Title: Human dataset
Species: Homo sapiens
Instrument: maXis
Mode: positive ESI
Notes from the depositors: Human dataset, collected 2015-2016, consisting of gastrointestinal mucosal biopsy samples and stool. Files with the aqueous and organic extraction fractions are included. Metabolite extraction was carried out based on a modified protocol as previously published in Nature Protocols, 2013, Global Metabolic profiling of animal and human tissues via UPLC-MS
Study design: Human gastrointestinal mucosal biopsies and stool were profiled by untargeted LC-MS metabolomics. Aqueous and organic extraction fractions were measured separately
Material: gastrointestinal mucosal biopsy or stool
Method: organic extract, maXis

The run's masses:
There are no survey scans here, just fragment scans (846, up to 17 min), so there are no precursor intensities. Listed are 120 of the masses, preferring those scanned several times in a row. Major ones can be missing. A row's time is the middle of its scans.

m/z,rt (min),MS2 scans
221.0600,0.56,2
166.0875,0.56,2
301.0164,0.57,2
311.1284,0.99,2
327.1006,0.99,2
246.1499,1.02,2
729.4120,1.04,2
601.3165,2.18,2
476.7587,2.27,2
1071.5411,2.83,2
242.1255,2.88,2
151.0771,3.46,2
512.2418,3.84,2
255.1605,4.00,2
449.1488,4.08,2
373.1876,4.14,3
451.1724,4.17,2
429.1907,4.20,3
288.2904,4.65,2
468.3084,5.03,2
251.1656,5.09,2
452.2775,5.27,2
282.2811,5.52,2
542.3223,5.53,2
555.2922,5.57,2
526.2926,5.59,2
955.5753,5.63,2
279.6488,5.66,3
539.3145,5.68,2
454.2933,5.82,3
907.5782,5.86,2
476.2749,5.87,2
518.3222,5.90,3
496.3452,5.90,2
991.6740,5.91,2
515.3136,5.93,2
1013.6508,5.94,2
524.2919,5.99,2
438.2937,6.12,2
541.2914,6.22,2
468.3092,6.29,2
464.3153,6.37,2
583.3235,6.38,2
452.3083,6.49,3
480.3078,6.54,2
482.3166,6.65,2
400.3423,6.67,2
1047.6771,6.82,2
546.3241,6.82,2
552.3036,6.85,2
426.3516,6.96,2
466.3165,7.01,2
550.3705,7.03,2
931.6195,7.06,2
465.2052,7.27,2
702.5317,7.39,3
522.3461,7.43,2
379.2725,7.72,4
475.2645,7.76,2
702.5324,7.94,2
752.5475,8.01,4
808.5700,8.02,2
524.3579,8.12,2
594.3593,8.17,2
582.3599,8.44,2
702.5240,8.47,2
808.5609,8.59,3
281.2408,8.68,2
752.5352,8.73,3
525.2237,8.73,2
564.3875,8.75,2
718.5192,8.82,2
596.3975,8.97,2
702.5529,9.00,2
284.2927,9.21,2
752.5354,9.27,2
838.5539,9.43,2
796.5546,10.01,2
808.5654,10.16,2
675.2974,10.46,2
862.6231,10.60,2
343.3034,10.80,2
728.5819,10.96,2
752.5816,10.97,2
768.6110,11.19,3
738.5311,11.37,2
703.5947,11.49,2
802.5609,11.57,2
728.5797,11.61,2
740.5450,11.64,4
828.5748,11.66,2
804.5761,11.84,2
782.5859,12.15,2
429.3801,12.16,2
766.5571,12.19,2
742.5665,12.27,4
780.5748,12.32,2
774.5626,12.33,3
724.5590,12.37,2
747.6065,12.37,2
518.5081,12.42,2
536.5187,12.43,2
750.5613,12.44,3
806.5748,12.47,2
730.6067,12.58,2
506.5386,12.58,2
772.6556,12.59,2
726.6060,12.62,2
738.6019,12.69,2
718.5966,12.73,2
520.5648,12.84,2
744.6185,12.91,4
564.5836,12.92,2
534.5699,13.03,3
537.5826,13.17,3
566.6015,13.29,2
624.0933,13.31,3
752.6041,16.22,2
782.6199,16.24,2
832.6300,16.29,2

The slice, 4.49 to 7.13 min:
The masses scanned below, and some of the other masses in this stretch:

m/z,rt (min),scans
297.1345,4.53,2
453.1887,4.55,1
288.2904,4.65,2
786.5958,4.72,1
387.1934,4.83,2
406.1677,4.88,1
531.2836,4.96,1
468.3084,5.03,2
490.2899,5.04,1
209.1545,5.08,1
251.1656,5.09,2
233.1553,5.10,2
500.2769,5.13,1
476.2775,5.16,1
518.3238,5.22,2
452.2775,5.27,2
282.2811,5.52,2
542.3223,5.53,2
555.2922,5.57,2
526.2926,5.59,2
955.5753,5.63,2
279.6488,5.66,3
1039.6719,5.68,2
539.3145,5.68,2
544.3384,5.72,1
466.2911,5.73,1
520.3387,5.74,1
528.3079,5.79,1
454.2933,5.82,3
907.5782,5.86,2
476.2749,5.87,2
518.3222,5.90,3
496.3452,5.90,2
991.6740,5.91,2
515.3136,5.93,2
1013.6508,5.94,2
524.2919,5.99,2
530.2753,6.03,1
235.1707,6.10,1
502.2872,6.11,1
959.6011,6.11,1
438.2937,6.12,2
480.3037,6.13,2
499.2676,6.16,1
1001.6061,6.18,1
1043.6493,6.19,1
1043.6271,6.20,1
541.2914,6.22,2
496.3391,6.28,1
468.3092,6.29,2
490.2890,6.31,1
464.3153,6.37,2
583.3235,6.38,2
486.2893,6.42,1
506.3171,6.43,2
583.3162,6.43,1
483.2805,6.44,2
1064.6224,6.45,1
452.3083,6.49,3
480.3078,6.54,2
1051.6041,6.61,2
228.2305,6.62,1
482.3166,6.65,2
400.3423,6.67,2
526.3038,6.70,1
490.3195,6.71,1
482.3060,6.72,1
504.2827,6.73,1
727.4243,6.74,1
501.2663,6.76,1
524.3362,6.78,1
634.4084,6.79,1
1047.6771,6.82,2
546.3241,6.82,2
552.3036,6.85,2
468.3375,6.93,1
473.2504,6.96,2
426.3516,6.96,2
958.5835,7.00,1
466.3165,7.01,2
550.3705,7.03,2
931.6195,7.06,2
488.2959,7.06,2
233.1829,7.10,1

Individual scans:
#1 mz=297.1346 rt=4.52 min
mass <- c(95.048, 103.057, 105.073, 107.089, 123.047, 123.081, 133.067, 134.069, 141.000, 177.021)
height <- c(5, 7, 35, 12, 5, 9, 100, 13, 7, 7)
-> Best ion formula, uncertain: C15H21O6+. A better scan would help confirm this. Some main peaks are unassigned, so the spectrum may be mixed.

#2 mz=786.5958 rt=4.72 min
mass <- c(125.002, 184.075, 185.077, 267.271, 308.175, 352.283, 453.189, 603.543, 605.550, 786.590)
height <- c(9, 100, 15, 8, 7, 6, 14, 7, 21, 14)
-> Best ion formula, uncertain: C44H85NO8P+. Confidence 0.76.
Annotated peaks: 786.590 = C44H85NO8P+ precursor; 605.550 = C39H73O4+; 352.283 = C21H38NO3+; 184.075 = C12H10NO+

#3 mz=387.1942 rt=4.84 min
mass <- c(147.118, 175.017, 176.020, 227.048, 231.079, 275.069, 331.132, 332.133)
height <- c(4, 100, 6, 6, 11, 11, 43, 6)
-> Best ion formula, uncertain: C19H32O6P+.

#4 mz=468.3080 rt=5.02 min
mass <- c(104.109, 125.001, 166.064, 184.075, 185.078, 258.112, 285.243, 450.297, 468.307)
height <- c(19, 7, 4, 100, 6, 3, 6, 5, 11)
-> The ion is C22H47NO7P+. Confidence 1.00. Class: Glycerophospholipids.
Annotated peaks: 468.307 = C22H47NO7P+ precursor; 450.297 = C22H45NO6P+ loss of H2O; 285.243 = C17H33O3+; 184.075 = C12H10NO+

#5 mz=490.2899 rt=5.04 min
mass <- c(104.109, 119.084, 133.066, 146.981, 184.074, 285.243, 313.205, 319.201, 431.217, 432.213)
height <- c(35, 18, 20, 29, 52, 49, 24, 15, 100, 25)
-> A weak lead: LPC 14:0, C22H46NO7P, [M+Na]+. Confidence 0.58.
Annotated peaks: 432.213 = C18H36NNaO7P+ loss of C4H10; 431.217 = C19H37NaO7P+ loss of C3H9N; 285.243 = C17H33O3+; 146.981 = C2H5NaO4P+; 133.066 = C9H9O+

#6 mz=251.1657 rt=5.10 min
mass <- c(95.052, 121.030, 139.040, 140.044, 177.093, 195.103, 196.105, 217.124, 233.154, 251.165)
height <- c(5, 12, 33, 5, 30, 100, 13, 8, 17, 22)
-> The ion is C15H23O3+. A better scan would help confirm this.

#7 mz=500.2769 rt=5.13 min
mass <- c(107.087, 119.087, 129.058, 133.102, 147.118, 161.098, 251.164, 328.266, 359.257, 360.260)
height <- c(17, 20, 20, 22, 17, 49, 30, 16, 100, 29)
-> Lipid: LPE 20:5 (C25H42NO7P, [M+H]+).
Annotated peaks: 359.257 = C23H35O3+; 251.164 = C15H23O3+; 147.118 = C11H15+; 133.102 = C10H13+

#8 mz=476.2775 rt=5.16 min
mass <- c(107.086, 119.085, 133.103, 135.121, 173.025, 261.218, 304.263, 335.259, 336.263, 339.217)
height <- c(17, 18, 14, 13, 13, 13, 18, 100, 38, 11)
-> Lipid: LPE 18:3 (C23H42NO7P, [M+H]+). Double-bond position and branching are not determined.
Annotated peaks: 335.259 = C21H35O3+; 304.263 = C20H34NO+; 119.085 = C9H11+; 107.086 = C8H11+

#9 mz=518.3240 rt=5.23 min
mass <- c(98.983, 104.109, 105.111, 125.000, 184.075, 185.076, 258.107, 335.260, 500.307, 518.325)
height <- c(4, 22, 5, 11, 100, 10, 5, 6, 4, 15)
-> A weak lead: LPC 18:3, C26H48NO7P, [M+H]+. A better scan would help confirm this. Confidence 0.57.
Annotated peaks: 518.325 = C26H49NO7P+ precursor; 184.075 = C12H10NO+; 125.000 = C2H6O4P+; 98.983 = H4O4P+

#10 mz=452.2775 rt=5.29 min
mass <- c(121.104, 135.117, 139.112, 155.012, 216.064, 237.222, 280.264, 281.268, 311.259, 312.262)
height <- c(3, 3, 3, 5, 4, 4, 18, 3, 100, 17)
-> Level 3: LPE 16:1 | C21H42NO7P | [M+H]+.
Annotated peaks: 311.259 = C19H35O3+; 280.264 = C18H34NO+; 237.222 = C16H29O+

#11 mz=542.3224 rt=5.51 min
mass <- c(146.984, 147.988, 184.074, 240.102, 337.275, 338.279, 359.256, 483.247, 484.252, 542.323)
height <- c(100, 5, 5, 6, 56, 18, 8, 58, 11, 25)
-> Ion C26H50NNaO7P+, likely [M+Na]+ of C26H50NO7P; structure open. Confidence 0.97. Class: Glycerophospholipids.
Annotated peaks: 542.323 = C26H50NNaO7P+ precursor; 483.247 = C23H41NaO7P+ loss of C3H9N; 240.102 = C15H14NO2+; 146.984 = C4H4O4P+

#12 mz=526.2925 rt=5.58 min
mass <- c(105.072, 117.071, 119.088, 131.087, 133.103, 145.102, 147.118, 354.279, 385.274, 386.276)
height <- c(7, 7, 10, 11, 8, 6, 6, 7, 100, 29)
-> Lipid: LPE 22:6 (C27H44NO7P, [M+H]+). Double-bond position and branching are not determined.
Annotated peaks: 385.274 = C25H37O3+; 117.071 = C9H9+

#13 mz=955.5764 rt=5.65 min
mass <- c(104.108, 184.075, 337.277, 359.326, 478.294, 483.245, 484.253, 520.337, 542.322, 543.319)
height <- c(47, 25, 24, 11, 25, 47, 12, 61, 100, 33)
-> Best ion formula, uncertain: C46H89N2O14P2+. A better scan would help confirm this. Confidence 0.81.
Annotated peaks: 542.322 = C28H49NO7P+; 359.326 = C20H43N2O3+; 184.075 = C12H10NO+; 104.108 = C5H14NO+

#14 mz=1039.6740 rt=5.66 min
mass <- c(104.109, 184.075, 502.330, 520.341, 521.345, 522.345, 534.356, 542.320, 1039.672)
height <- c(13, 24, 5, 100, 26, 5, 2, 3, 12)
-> Best ion formula, uncertain: C52H101N2O14P2+. A better scan would help confirm this. Some main peaks are unassigned, so the spectrum may be mixed.

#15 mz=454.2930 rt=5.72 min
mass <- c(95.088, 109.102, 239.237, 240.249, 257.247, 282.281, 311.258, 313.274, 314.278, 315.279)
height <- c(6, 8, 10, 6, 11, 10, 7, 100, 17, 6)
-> LPE 16:0, C21H44NO7P, [M+H]+; lysophosphatidylethanolamine by its class-specific fragments.
Annotated peaks: 313.274 = C19H37O3+; 311.258 = C19H35O3+; 257.247 = C16H33O2+; 239.237 = C16H31O+; 109.102 = C8H13+

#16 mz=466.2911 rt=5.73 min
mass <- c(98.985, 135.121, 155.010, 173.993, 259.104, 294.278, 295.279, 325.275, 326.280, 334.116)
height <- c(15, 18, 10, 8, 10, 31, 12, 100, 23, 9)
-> Lipid: LPE 17:1 (C22H44NO7P, [M+H]+). The chain is known only by its carbons and double bonds.
Annotated peaks: 325.275 = C20H37O3+; 294.278 = C19H36NO+; 155.010 = C3H8O5P+; 98.985 = H4O4P+

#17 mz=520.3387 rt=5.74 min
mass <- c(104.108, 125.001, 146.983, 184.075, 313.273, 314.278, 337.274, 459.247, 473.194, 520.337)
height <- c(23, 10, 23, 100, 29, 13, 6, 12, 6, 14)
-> The ion is C26H51NO7P+. Confidence 1.00. Class: Glycerophospholipids.
Annotated peaks: 520.337 = C26H51NO7P+ precursor; 337.274 = C21H37O3+; 313.273 = C19H37O3+; 146.983 = C4H4O4P+

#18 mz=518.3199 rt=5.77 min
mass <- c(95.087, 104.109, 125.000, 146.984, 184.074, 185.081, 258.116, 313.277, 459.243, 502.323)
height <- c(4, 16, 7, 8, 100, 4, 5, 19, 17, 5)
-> The ion is C24H50NNaO7P+. Confidence 1.00. Class: Glycerophospholipids.
Annotated peaks: 459.243 = C21H41NaO7P+ loss of C3H9N; 146.984 = C4H4O4P+

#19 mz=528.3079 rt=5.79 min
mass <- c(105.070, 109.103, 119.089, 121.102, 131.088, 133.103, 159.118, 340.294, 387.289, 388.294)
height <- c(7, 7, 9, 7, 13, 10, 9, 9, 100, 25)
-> Lipid: LPE 22:5 (C27H46NO7P, [M+H]+). The chain is known only by its carbons and double bonds.
Annotated peaks: 387.289 = C25H39O3+; 121.102 = C9H13+; 105.070 = C8H9+

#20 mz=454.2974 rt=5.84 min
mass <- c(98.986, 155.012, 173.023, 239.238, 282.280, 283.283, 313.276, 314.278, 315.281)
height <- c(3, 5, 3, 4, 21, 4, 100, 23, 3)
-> A weak lead: LPE 16:0, C21H44NO7P, [M+H]+.

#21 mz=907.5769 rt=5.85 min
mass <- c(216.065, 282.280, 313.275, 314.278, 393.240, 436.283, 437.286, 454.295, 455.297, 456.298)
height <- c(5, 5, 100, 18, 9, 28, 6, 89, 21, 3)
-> Elutes with scan 15, and the two masses fit one molecule, C21H44NO7P, as [M+H]+ there and [2M+H]+ here. So this ion is probably C42H89N2O14P2+.
Annotated peaks: 282.280 = C18H36NO+; 216.065 = C12H10NO3+

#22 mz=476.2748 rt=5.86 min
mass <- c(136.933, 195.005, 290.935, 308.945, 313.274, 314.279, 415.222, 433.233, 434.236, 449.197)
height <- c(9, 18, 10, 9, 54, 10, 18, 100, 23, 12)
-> Comes out with scan 15, and together they fit one molecule, C21H44NO7P, as [M+H]+ there and [M+Na]+ here. [M+Na]+ of C21H44NO7P. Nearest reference: LPE 16:0; the fit is partial. The spectrum gives chain length, not branching or attachment site.
Annotated peaks: 433.233 = C19H39NaO7P+ loss of C2H5N; 415.222 = C19H37NaO6P+ loss of C2H7NO; 313.274 = C19H37O3+

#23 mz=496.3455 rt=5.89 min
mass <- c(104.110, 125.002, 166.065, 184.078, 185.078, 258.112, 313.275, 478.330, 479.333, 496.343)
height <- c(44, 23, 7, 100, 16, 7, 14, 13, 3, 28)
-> The ion is C24H51NO7P+. Some main peaks are unassigned, so the spectrum may be mixed.

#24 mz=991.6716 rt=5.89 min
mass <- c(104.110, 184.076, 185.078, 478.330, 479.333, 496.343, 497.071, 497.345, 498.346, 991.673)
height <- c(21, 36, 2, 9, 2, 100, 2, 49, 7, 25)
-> The ion is C48H101N2O14P2+. Confidence 0.98. Class: Glycerophospholipids.
Annotated peaks: 991.673 = C48H101N2O14P2+ precursor; 184.076 = C12H10NO+

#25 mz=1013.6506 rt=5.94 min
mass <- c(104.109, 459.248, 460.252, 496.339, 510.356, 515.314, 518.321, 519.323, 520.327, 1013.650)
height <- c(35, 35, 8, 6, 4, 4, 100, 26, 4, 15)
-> The ion is C48H100N2NaO14P2+. Confidence 0.99. Class: Glycerophospholipids.

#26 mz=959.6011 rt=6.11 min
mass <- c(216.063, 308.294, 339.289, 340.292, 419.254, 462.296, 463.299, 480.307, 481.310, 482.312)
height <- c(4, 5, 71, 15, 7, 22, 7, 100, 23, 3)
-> Probably LPE 18:1, C23H46NO7P, as [2M+H]+. This ion alone may not settle the call. Confidence 0.76.
Annotated peaks: 308.294 = C20H38NO+

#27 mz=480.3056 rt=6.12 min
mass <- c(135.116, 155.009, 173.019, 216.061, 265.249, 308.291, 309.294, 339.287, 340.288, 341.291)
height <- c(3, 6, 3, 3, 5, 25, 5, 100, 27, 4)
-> Elutes with scan 26, and together they fit one molecule, C23H46NO7P, as [2M+H]+ there and [M+H]+ here. [M+H]+ of LPE 18:1, C23H46NO7P; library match, given at the level the spectrum supports. Belongs to lysophosphatidylethanolamine.
Annotated peaks: 339.287 = C21H39O3+; 173.019 = C3H10O6P+; 155.009 = C3H8O5P+; 135.116 = C10H15+

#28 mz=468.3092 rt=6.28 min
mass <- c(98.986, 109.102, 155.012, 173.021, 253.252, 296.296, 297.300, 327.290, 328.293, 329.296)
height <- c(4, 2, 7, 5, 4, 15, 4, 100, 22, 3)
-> Level 3: LPE 17:0 | C22H46NO7P | [M+H]+.
Annotated peaks: 327.290 = C20H39O3+; 296.296 = C19H38NO+; 173.021 = C3H10O6P+

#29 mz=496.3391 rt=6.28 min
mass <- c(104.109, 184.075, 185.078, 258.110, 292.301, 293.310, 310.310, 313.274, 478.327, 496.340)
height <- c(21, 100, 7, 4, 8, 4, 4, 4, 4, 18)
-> Level 3: C24H51NO7P | [M]+ | LPC 16:0 or isomer. Branching and the place of the chain on the backbone are not determined.
Annotated peaks: 496.340 = C24H51NO7P+ precursor; 478.327 = C24H49NO6P+ loss of H2O; 313.274 = C19H37O3+; 184.075 = C12H10NO+

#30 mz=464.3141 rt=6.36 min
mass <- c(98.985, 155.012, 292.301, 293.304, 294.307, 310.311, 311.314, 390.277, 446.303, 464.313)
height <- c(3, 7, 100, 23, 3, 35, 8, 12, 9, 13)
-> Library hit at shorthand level: LPE O-18:2 | C23H46NO6P | [M+H]+.
Annotated peaks: 464.313 = C23H47NO6P+ precursor; 446.303 = C23H45NO5P+ loss of H2O; 390.277 = C20H41NO4P+ loss of C3H6O2; 310.311 = C20H40NO+; 292.301 = C20H38N+

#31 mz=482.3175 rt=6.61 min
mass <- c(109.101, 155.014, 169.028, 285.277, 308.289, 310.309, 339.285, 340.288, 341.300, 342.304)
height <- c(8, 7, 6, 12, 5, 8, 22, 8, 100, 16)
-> Best ion formula, uncertain: C23H47NO7P+. What was isolated is the M+2 isotope of that ion.

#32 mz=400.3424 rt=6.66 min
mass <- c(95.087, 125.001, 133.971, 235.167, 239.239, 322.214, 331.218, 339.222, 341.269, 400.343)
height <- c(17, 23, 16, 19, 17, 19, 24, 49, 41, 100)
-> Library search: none. No confident formula. Precursor loses C3H9N to 341.269. By mass alone: 95.087 C7H11+.

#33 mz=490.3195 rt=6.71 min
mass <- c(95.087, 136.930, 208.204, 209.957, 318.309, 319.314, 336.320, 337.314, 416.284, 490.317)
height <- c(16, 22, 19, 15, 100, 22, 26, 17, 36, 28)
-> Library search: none. No confident formula.

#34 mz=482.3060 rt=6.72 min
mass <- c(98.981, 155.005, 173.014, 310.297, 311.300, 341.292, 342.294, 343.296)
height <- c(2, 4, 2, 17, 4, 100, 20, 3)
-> The ion is best explained as C26H45NO5P+.

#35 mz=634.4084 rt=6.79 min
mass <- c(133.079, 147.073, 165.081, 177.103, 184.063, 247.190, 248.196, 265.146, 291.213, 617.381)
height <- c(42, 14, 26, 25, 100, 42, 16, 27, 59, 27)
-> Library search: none. No confident formula. Precursor loses NH3 to 617.381.

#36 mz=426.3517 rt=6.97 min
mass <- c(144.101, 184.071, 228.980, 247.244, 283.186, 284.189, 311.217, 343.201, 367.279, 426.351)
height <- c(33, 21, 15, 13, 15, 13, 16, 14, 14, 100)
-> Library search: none. No confident formula. Precursor loses C3H9N to 367.279.

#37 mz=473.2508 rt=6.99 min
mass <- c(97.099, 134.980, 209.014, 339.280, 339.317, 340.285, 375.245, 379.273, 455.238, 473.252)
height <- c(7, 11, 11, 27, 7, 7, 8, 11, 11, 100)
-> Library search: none. Ranked ion formulas (unconfirmed): C23H41N2O4S2+ 0.14. Precursor loses H2O to 455.238.

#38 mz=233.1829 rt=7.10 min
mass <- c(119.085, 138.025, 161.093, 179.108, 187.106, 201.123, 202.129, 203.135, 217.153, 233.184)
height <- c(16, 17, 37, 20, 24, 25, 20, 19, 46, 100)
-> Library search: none. No confident formula.

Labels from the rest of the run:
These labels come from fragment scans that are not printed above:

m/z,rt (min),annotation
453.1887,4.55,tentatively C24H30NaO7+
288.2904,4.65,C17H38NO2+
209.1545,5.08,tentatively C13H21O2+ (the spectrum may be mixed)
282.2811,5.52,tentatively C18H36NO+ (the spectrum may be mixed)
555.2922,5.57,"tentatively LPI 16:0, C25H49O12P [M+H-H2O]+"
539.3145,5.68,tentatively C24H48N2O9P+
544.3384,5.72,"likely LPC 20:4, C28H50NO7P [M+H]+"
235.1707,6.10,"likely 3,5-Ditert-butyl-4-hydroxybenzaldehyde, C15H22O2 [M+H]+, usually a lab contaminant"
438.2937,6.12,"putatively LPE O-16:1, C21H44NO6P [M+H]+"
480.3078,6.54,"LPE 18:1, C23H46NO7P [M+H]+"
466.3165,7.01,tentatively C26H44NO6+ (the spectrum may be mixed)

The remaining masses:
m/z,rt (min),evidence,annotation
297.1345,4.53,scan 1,tentatively C15H21O6+ (the spectrum may be mixed)
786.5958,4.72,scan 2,tentatively C44H85NO8P+
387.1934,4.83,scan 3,tentatively C19H32O6P+
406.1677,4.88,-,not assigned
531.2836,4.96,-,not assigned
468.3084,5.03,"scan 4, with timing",probably [M+H]+ of the molecule that gives 490.2899 (tentatively LPC 14:0)
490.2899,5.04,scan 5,"tentatively LPC 14:0, C22H46NO7P [M+Na]+"
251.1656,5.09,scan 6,probably C15H23O3+
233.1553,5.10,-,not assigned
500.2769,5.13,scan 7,"LPE 20:5, C25H42NO7P [M+H]+"
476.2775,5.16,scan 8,"LPE 18:3, C23H42NO7P [M+H]+"
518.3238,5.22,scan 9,"tentatively LPC 18:3, C26H48NO7P [M+H]+"
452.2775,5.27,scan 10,"LPE 16:1, C21H42NO7P [M+H]+"
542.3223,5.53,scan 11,probably C26H50NO7P [M+Na]+
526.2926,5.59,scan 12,"LPE 22:6, C27H44NO7P [M+H]+"
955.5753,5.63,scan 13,tentatively C46H89N2O14P2+
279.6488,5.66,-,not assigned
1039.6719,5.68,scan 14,tentatively C52H101N2O14P2+ (the spectrum may be mixed)
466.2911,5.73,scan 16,"LPE 17:1, C22H44NO7P [M+H]+"
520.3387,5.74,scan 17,C26H51NO7P+
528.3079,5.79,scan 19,"LPE 22:5, C27H46NO7P [M+H]+"
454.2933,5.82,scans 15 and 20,"LPE 16:0, C21H44NO7P [M+H]+"
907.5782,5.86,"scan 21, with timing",probably [2M+H]+ of the molecule that gives 454.2933 (LPE 16:0)
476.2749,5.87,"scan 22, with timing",probably [M+Na]+ of the molecule that gives 454.2933 (LPE 16:0)
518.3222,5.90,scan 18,C24H50NNaO7P+
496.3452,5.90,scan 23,probably C24H51NO7P+ (the spectrum may be mixed)
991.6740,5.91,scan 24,C48H101N2O14P2+
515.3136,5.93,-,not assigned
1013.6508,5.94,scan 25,C48H100N2NaO14P2+
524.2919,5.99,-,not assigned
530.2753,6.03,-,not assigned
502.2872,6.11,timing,probably [M+Na]+ of the molecule that gives 480.3037 (putatively LPE 18:1)
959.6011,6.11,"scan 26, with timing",probably [2M+H]+ of the molecule that gives 480.3037 (putatively LPE 18:1)
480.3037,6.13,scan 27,"putatively LPE 18:1, C23H46NO7P [M+H]+"
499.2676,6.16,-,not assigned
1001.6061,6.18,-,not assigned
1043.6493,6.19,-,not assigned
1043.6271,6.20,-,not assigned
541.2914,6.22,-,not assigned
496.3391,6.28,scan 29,"tentatively LPC 16:0 or an isomer, C24H51NO7P [M]+"
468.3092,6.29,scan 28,"LPE 17:0, C22H46NO7P [M+H]+"
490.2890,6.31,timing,probably [M+Na]+ of the molecule that gives 468.3092 (LPE 17:0)
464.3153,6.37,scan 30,"putatively LPE O-18:2, C23H46NO6P [M+H]+"
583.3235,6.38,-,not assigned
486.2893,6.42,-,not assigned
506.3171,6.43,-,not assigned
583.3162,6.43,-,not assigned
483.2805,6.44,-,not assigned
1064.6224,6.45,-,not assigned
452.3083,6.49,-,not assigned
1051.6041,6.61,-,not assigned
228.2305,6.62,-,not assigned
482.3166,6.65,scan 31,perhaps an isotope peak of C23H47NO7P+
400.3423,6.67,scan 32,not assigned
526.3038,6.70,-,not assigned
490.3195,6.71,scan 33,not assigned
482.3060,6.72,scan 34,C26H45NO5P+
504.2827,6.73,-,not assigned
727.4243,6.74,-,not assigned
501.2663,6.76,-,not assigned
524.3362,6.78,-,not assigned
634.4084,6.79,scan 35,not assigned
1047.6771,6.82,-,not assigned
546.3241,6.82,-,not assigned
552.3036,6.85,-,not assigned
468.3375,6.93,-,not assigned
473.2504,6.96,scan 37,not assigned
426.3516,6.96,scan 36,not assigned
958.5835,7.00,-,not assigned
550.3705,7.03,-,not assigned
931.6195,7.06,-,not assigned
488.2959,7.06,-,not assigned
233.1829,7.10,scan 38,not assigned

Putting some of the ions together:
- At 5.04 min, 2 masses probably come from one molecule, tentatively LPC 14:0 (C22H46NO7P): 490.2899 [M+Na]+ and 468.3084 [M+H]+.
- At 5.82 min, 3 masses probably come from one molecule, LPE 16:0 (C21H44NO7P): 454.2933 [M+H]+, 476.2749 [M+Na]+ and 907.5782 [2M+H]+.
- At 6.13 min, 3 masses probably come from one molecule, putatively LPE 18:1 (C23H46NO7P): 480.3037 [M+H]+, 502.2872 [M+Na]+ and 959.6011 [2M+H]+.
- At 6.29 min, 2 masses probably come from one molecule, LPE 17:0 (C22H46NO7P): 468.3092 [M+H]+ and 490.2890 [M+Na]+.